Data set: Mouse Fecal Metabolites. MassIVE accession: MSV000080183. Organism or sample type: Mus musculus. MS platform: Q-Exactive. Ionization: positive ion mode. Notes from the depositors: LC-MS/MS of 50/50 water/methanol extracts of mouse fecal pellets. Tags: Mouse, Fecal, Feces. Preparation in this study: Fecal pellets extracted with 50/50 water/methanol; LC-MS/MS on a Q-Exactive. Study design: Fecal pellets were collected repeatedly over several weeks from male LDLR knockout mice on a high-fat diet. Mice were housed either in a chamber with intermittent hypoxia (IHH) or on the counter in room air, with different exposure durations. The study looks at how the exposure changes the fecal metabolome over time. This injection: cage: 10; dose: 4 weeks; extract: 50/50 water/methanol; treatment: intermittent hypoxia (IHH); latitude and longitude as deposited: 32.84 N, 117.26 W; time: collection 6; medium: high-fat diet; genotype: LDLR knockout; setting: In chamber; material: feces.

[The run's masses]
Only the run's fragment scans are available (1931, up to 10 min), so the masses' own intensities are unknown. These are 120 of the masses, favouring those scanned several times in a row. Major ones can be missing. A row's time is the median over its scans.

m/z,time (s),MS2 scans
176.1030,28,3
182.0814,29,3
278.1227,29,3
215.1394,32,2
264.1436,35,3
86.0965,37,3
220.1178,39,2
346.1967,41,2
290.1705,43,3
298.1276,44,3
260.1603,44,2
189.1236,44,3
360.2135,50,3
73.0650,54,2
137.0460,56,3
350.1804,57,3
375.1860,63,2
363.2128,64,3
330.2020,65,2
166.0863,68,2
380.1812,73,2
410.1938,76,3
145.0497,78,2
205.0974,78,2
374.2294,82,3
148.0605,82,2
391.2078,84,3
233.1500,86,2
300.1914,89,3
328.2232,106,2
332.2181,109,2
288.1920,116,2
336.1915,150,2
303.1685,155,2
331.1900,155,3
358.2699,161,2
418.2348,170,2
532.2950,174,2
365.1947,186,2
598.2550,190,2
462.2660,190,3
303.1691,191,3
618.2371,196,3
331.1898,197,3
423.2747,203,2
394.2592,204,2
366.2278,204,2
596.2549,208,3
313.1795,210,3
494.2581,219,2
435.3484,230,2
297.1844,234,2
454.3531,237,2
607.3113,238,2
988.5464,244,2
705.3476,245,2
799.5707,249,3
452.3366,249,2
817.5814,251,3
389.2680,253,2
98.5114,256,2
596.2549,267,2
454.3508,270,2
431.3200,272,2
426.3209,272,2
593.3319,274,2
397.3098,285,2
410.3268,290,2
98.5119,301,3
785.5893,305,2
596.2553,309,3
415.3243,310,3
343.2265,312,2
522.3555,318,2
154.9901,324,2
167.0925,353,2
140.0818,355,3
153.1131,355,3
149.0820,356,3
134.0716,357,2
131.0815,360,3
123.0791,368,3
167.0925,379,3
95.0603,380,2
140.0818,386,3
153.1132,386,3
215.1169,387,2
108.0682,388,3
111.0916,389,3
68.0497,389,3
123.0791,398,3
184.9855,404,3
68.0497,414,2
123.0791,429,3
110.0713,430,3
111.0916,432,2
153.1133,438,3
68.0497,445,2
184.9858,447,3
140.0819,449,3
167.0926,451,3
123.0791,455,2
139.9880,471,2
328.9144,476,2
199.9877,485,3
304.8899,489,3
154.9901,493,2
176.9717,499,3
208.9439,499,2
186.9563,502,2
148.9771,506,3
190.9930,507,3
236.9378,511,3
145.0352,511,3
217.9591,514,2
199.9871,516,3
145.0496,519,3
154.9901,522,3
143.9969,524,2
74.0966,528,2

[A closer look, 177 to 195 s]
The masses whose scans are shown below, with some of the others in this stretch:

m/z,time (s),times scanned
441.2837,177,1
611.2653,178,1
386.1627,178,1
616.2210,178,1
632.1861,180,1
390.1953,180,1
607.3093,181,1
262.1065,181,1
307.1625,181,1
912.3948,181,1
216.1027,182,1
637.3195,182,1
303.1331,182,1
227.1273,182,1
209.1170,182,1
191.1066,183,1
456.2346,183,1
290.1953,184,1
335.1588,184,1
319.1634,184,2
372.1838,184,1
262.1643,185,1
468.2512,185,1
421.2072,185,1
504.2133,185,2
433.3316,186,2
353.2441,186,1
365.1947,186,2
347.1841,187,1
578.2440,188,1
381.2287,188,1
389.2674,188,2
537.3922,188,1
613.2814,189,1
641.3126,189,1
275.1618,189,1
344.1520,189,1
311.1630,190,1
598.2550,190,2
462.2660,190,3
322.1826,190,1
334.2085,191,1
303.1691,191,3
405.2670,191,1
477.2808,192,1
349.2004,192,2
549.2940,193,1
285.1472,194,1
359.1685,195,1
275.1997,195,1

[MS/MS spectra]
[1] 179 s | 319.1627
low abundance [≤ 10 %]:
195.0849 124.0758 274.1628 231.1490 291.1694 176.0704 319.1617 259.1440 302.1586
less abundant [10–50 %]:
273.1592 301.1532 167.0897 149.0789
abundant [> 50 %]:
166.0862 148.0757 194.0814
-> Formula candidates: C15H24N2NaO4+ 0.08. Precursor loses H2O to 301.1532, CH2O2 to 273.1592.

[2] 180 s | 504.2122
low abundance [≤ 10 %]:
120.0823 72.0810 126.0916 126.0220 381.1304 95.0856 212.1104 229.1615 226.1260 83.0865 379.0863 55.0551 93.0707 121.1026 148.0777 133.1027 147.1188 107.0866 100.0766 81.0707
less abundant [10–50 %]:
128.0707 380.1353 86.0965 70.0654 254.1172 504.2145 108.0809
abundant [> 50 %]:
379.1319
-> Low-mass fragments fit 108.0809 C7H10N+, 95.0856 C7H11+, 86.0965 C5H12N+, 72.0810 C4H10N+, 70.0654 C4H8N+.

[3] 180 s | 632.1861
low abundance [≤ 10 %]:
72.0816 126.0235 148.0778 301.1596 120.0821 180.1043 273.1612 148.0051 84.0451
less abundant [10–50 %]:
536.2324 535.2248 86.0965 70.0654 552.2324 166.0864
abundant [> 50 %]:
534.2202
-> Precursor loses SO3 to 552.2324. Low-mass fragments fit 86.0965 C5H12N+, 72.0816 C4H10N+, 70.0654 C4H8N+.

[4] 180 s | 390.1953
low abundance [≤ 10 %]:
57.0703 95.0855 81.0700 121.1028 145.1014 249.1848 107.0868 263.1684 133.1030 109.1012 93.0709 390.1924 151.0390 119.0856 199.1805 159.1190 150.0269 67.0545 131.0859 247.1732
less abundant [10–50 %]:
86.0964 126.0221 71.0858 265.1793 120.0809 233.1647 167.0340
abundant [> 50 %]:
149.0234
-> Low-mass fragments fit 120.0809 C8H10N+, 95.0855 C7H11+, 86.0964 C5H12N+, 71.0858 C5H11+, 57.0703 C4H9+.

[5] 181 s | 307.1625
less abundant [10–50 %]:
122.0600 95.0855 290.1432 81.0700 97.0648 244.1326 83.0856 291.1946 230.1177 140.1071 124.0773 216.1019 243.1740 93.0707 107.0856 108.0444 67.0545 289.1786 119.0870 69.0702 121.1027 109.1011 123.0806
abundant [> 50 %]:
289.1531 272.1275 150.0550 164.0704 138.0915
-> Ion formula C16H23N2O4+; adduct and structure open. A better scan would help confirm this. (p = 0.92)

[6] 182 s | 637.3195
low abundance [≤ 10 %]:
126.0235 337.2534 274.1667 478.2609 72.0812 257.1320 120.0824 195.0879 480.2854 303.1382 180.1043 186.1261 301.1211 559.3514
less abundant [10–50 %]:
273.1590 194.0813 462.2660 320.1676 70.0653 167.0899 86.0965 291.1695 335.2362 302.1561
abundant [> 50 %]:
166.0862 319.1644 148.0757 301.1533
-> Fragments: 319.1644 C17H23N2O4+, 166.0862 C9H12NO2+. Ion formula probably C34H45N4O8+. (p = 0.51)

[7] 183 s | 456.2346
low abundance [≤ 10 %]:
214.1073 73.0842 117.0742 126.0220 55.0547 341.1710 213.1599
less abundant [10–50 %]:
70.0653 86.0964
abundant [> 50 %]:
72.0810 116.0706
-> Low-mass fragments fit 116.0706 C5H10NO2+, 86.0964 C5H12N+, 72.0810 C4H10N+, 70.0653 C4H8N+.

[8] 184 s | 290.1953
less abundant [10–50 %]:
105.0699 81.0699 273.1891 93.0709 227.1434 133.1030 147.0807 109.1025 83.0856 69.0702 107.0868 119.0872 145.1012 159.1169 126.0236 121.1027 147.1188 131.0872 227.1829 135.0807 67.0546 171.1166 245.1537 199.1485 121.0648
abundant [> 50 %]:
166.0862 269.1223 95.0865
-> Ion formula probably C14H28NO5+. A better scan would help confirm this. Some main peaks are unassigned, so the spectrum may be mixed.

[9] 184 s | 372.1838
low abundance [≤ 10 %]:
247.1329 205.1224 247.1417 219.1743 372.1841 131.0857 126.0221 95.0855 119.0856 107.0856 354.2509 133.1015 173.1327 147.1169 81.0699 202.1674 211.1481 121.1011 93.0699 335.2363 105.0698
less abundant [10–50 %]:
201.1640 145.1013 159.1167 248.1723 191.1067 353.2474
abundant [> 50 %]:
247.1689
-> Assigned ions: 247.1689 C16H23O2+, 201.1640 C15H21+. Ion formula probably C18H30NO5S+. (p = 0.54)

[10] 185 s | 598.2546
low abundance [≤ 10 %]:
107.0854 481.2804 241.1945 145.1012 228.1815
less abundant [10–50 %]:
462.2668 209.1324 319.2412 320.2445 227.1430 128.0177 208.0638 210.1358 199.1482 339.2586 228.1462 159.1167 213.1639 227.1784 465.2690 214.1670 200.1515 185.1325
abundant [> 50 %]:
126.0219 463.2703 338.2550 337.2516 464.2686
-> Ion formula probably C26H46NO10S2+. The selected precursor is its M+2 isotope peak. (p = 0.60)

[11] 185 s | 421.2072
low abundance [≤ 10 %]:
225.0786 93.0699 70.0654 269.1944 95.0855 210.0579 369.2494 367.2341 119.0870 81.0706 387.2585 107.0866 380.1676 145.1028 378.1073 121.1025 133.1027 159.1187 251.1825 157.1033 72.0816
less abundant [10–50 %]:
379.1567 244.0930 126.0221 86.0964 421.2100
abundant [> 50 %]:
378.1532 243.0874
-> Low-mass fragments fit 95.0855 C7H11+, 93.0699 C7H9+, 86.0964 C5H12N+, 70.0654 C4H8N+.

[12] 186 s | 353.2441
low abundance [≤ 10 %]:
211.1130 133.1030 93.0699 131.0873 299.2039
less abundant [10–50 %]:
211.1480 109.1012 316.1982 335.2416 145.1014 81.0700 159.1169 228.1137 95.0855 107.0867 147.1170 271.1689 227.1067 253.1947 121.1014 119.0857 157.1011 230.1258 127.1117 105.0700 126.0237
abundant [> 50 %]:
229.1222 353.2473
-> Fragment formulas: 229.1222 C15H17O2+, 211.1480 C16H19+, 159.1169 C12H15+, 145.1014 C11H13+, 109.1012 C8H13+, 81.0700 C6H9+. Ion formula probably C24H33O2+. Possibly formed in the source. (p = 0.79)

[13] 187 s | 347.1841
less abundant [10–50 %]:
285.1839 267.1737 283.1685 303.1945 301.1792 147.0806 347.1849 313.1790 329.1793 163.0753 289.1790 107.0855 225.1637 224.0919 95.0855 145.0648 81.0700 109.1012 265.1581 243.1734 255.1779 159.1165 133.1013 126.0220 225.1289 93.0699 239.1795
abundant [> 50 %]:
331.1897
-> Fragment formulas: 285.1839 C19H25O2+, 283.1685 C19H23O2+, 267.1737 C19H23O+. Ion formula C20H27O5+; adduct and structure open. (p = 0.98)

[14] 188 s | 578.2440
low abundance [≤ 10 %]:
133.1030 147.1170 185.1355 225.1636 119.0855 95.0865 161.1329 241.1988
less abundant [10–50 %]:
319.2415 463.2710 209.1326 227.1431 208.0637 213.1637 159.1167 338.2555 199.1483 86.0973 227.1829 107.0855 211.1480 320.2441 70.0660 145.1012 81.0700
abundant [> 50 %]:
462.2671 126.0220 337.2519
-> Assigned product ions: 337.2519 C24H33O+, 319.2415 C24H31+, 126.0220 C2H8NO3S+. [M+H-H2O]+ of C26H45NO10S2; a weak lead is 3-Sulfocholyltaurine, CC(CCC(=O)NCCS(=O)(=O)O)C1CCC2C3C(O)CC4CC(OS(=O)(=O)O)CCC4(C)C3CC(O)C12C or something close to it. (p = 0.52). Likely class: Steroids and steroid derivatives.
Possible structures (probability): 20% 3-Sulfocholyltaurine, CC(CCC(=O)NCCS(=O)(=O)O)C1CCC2C3C(O)CC4CC(OS(=O)(=O)O)CCC4(C)C3CC(O)C12C as [M+H-H2O]+ | 7% CC(CCC(=O)NCCS(=O)(=O)O)C1CCC2C3C(OS(=O)(=O)O)CC4CC(O)CCC4(C)C3CC(O)C12C as [M+H-H2O]+ | 6% CC(CCC(=O)NCCS(=O)(=O)O)C1CCC2C3C(O)C=C4CC(OS(=O)(=O)O)CCC4(C)C3CCC12C as [M+H]+ | 67% not listed

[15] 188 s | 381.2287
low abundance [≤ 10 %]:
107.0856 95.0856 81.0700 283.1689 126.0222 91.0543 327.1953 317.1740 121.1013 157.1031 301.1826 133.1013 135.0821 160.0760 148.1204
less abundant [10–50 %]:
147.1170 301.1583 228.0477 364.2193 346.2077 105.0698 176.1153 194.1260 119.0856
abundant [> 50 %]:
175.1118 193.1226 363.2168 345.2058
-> Fragment formulas: 363.2168 C21H31O5+, 345.2058 C21H29O4+, 193.1226 C12H17O2+, 175.1118 C12H15O+, 147.1170 C11H15+, 105.0698 C8H9+. Ion C21H33O6+, likely [M+H]+ of C21H32O6; structure open. (p = 0.74)

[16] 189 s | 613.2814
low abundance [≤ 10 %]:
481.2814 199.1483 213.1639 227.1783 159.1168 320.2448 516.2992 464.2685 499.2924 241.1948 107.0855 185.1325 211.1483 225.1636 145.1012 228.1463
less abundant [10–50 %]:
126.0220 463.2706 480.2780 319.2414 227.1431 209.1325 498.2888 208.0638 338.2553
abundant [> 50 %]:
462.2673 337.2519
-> Assigned product ions: 227.1431 C16H19O+, 126.0220 C2H8NO3S+. [M+NH4]+ of C26H45NO10S2; a weak lead is 3-Sulfocholyltaurine, CC(CCC(=O)NCCS(=O)(=O)O)C1CCC2C3C(O)CC4CC(OS(=O)(=O)O)CCC4(C)C3CC(O)C12C or something close to it. (p = 0.52). Likely class: Steroids and steroid derivatives.
Possible structures for C26H45NO10S2 [M+NH4]+ (probability): 28% 3-Sulfocholyltaurine, CC(CCC(=O)NCCS(=O)(=O)O)C1CCC2C3C(O)CC4CC(OS(=O)(=O)O)CCC4(C)C3CC(O)C12C | 14% CC(CCC(=O)NCCS(=O)(=O)O)C1CCC2C3C(OS(=O)(=O)O)CC4CC(O)CCC4(C)C3CC(O)C12C | 3% CC(CCC(=O)NCCS(=O)(=O)O)C1CCC2C3C(O)CC4CC(O)CCC4(C)C3CC(OS(=O)(=O)O)C12C (in silico) | 55% not listed

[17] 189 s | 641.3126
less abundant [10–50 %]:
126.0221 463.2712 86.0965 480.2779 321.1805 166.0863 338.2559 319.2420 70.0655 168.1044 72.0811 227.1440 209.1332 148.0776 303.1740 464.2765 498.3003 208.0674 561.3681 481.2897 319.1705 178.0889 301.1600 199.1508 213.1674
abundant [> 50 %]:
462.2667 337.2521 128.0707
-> Low-mass fragments fit 86.0965 C5H12N+, 72.0811 C4H10N+, 70.0655 C4H8N+.

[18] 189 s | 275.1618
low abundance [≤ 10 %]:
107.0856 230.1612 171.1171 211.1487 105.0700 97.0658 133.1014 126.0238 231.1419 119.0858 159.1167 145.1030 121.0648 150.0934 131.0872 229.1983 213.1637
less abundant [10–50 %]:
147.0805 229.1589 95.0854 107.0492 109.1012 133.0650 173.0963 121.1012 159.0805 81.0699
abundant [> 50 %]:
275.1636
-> Assigned product ions: 229.1589 C16H21O+, 147.0805 C10H11O+. Tentatively Podocarpic acid, CC1(C(=O)O)CCCC2(C)c3cc(O)ccc3CCC12 (C17H22O3, [M+H]+). (p = 0.55).
Possible structures for C17H22O3 [M+H]+ (probability): 55% Podocarpic acid, CC1(C(=O)O)CCCC2(C)c3cc(O)ccc3CCC12 | 16% 13-Hydroxy-8,11,13-podocarpatrien-18-oic acid, CC1(C(=O)O)CCCC2(C)c3ccc(O)cc3CCC12 | 29% not listed

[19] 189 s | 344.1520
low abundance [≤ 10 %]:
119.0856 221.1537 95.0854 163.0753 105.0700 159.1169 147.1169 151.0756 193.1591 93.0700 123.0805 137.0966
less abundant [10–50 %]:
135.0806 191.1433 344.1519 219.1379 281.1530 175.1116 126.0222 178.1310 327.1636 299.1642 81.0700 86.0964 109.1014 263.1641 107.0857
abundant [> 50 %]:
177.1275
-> Ion C16H26NO5S+, likely [M+H]+ of C16H25NO5S; structure open. (p = 0.73)

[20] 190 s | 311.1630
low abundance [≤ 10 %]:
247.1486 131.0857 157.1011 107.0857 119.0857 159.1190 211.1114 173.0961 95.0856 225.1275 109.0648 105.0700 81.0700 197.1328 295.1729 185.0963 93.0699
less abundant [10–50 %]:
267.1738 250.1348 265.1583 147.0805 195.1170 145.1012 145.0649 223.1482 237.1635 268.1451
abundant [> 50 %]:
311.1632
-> Ion formula probably C20H23O3+. A better scan would help confirm this. (p = 0.63)

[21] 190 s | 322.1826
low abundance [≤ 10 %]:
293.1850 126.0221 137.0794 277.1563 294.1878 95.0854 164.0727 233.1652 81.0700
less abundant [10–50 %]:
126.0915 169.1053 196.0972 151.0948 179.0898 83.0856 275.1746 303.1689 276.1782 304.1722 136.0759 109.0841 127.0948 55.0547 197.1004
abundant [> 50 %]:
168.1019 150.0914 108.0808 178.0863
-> Formula candidates: C14H28NO7+ 0.55; C18H28NO2S+ 0.36. If right, neutral C14H27NO7, [M+H]+. Assuming C14H28NO7+: assigned product ions: 168.1019 C9H14NO2+, 150.0914 C9H12NO+, 126.0915 C7H12NO+, 108.0808 C7H10N+. Precursor loses H2O to 304.1722, CH2O2 to 276.1782.

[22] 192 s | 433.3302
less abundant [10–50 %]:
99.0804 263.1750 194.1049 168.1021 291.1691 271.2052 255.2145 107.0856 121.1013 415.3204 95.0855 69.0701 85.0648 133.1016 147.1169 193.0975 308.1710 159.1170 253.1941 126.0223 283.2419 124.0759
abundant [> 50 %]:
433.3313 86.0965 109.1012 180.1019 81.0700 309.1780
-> Formula candidates: C22H45N2O6+ 0.41. Precursor loses H2O to 415.3204. Low-mass fragments fit 121.1013 C9H13+, 109.1012 C8H13+, 107.0856 C8H11+, 86.0965 C5H12N+, 81.0700 C6H9+.

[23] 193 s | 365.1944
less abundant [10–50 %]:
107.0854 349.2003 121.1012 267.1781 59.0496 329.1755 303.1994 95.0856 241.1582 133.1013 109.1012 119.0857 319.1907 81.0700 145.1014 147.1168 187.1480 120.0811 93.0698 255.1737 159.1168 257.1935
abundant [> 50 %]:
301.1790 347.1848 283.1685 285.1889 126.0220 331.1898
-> Precursor loses H2O to 347.1848, 2 H2O to 329.1755, CH2O2 to 319.1907, CH2O2 + H2O to 301.1790. Low-mass fragments fit 133.1013 C10H13+, 121.1012 C9H13+, 107.0854 C8H11+, 95.0856 C7H11+, 59.0496 C3H7O+.

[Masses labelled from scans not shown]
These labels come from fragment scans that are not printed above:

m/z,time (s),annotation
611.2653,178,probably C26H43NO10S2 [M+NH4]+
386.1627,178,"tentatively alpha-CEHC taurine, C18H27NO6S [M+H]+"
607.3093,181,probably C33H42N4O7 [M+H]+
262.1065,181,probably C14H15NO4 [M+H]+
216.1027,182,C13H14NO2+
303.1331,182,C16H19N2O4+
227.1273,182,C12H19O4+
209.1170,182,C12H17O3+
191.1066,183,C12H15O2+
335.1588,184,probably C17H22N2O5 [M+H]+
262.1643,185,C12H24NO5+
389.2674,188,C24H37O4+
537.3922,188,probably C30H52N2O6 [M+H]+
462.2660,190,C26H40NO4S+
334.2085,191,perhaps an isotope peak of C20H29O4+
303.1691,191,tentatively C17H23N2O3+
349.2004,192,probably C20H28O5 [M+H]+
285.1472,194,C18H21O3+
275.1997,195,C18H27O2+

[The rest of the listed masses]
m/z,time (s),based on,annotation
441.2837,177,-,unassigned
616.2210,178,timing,probably [M+Na]+ of the molecule that gives 611.2653 (C26H43NO10S2)
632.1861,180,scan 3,unassigned
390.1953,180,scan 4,unassigned
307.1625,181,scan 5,probably C16H23N2O4+
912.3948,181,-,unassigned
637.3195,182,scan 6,tentatively C34H45N4O8+
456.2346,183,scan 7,unassigned
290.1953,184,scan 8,tentatively C14H28NO5+ (the spectrum may be mixed)
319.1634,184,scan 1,unassigned
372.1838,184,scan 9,tentatively C18H30NO5S+
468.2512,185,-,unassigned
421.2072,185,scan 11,unassigned
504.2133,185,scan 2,unassigned
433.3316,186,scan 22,unassigned
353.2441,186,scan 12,tentatively C24H33O2+
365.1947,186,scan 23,unassigned
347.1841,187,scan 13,C20H27O5+
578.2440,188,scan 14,"tentatively 3-Sulfocholyltaurine or an isomer, C26H45NO10S2 [M+H-H2O]+"
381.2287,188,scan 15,probably C21H32O6 [M+H]+
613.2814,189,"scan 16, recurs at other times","tentatively 3-Sulfocholyltaurine or an isomer, C26H45NO10S2 [M+NH4]+ (perhaps background, or a peak's tail)"
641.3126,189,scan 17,unassigned
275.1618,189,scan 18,"tentatively Podocarpic acid, C17H22O3 [M+H]+"
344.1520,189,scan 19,probably C16H25NO5S [M+H]+
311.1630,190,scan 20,tentatively C20H23O3+
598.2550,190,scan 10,perhaps an isotope peak of C26H46NO10S2+
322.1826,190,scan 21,unassigned
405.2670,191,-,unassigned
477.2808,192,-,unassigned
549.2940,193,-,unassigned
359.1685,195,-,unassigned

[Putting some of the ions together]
- At 178 s, 2 masses probably come from one molecule, C26H43NO10S2: 611.2653 [M+NH4]+ and 616.2210 [M+Na]+.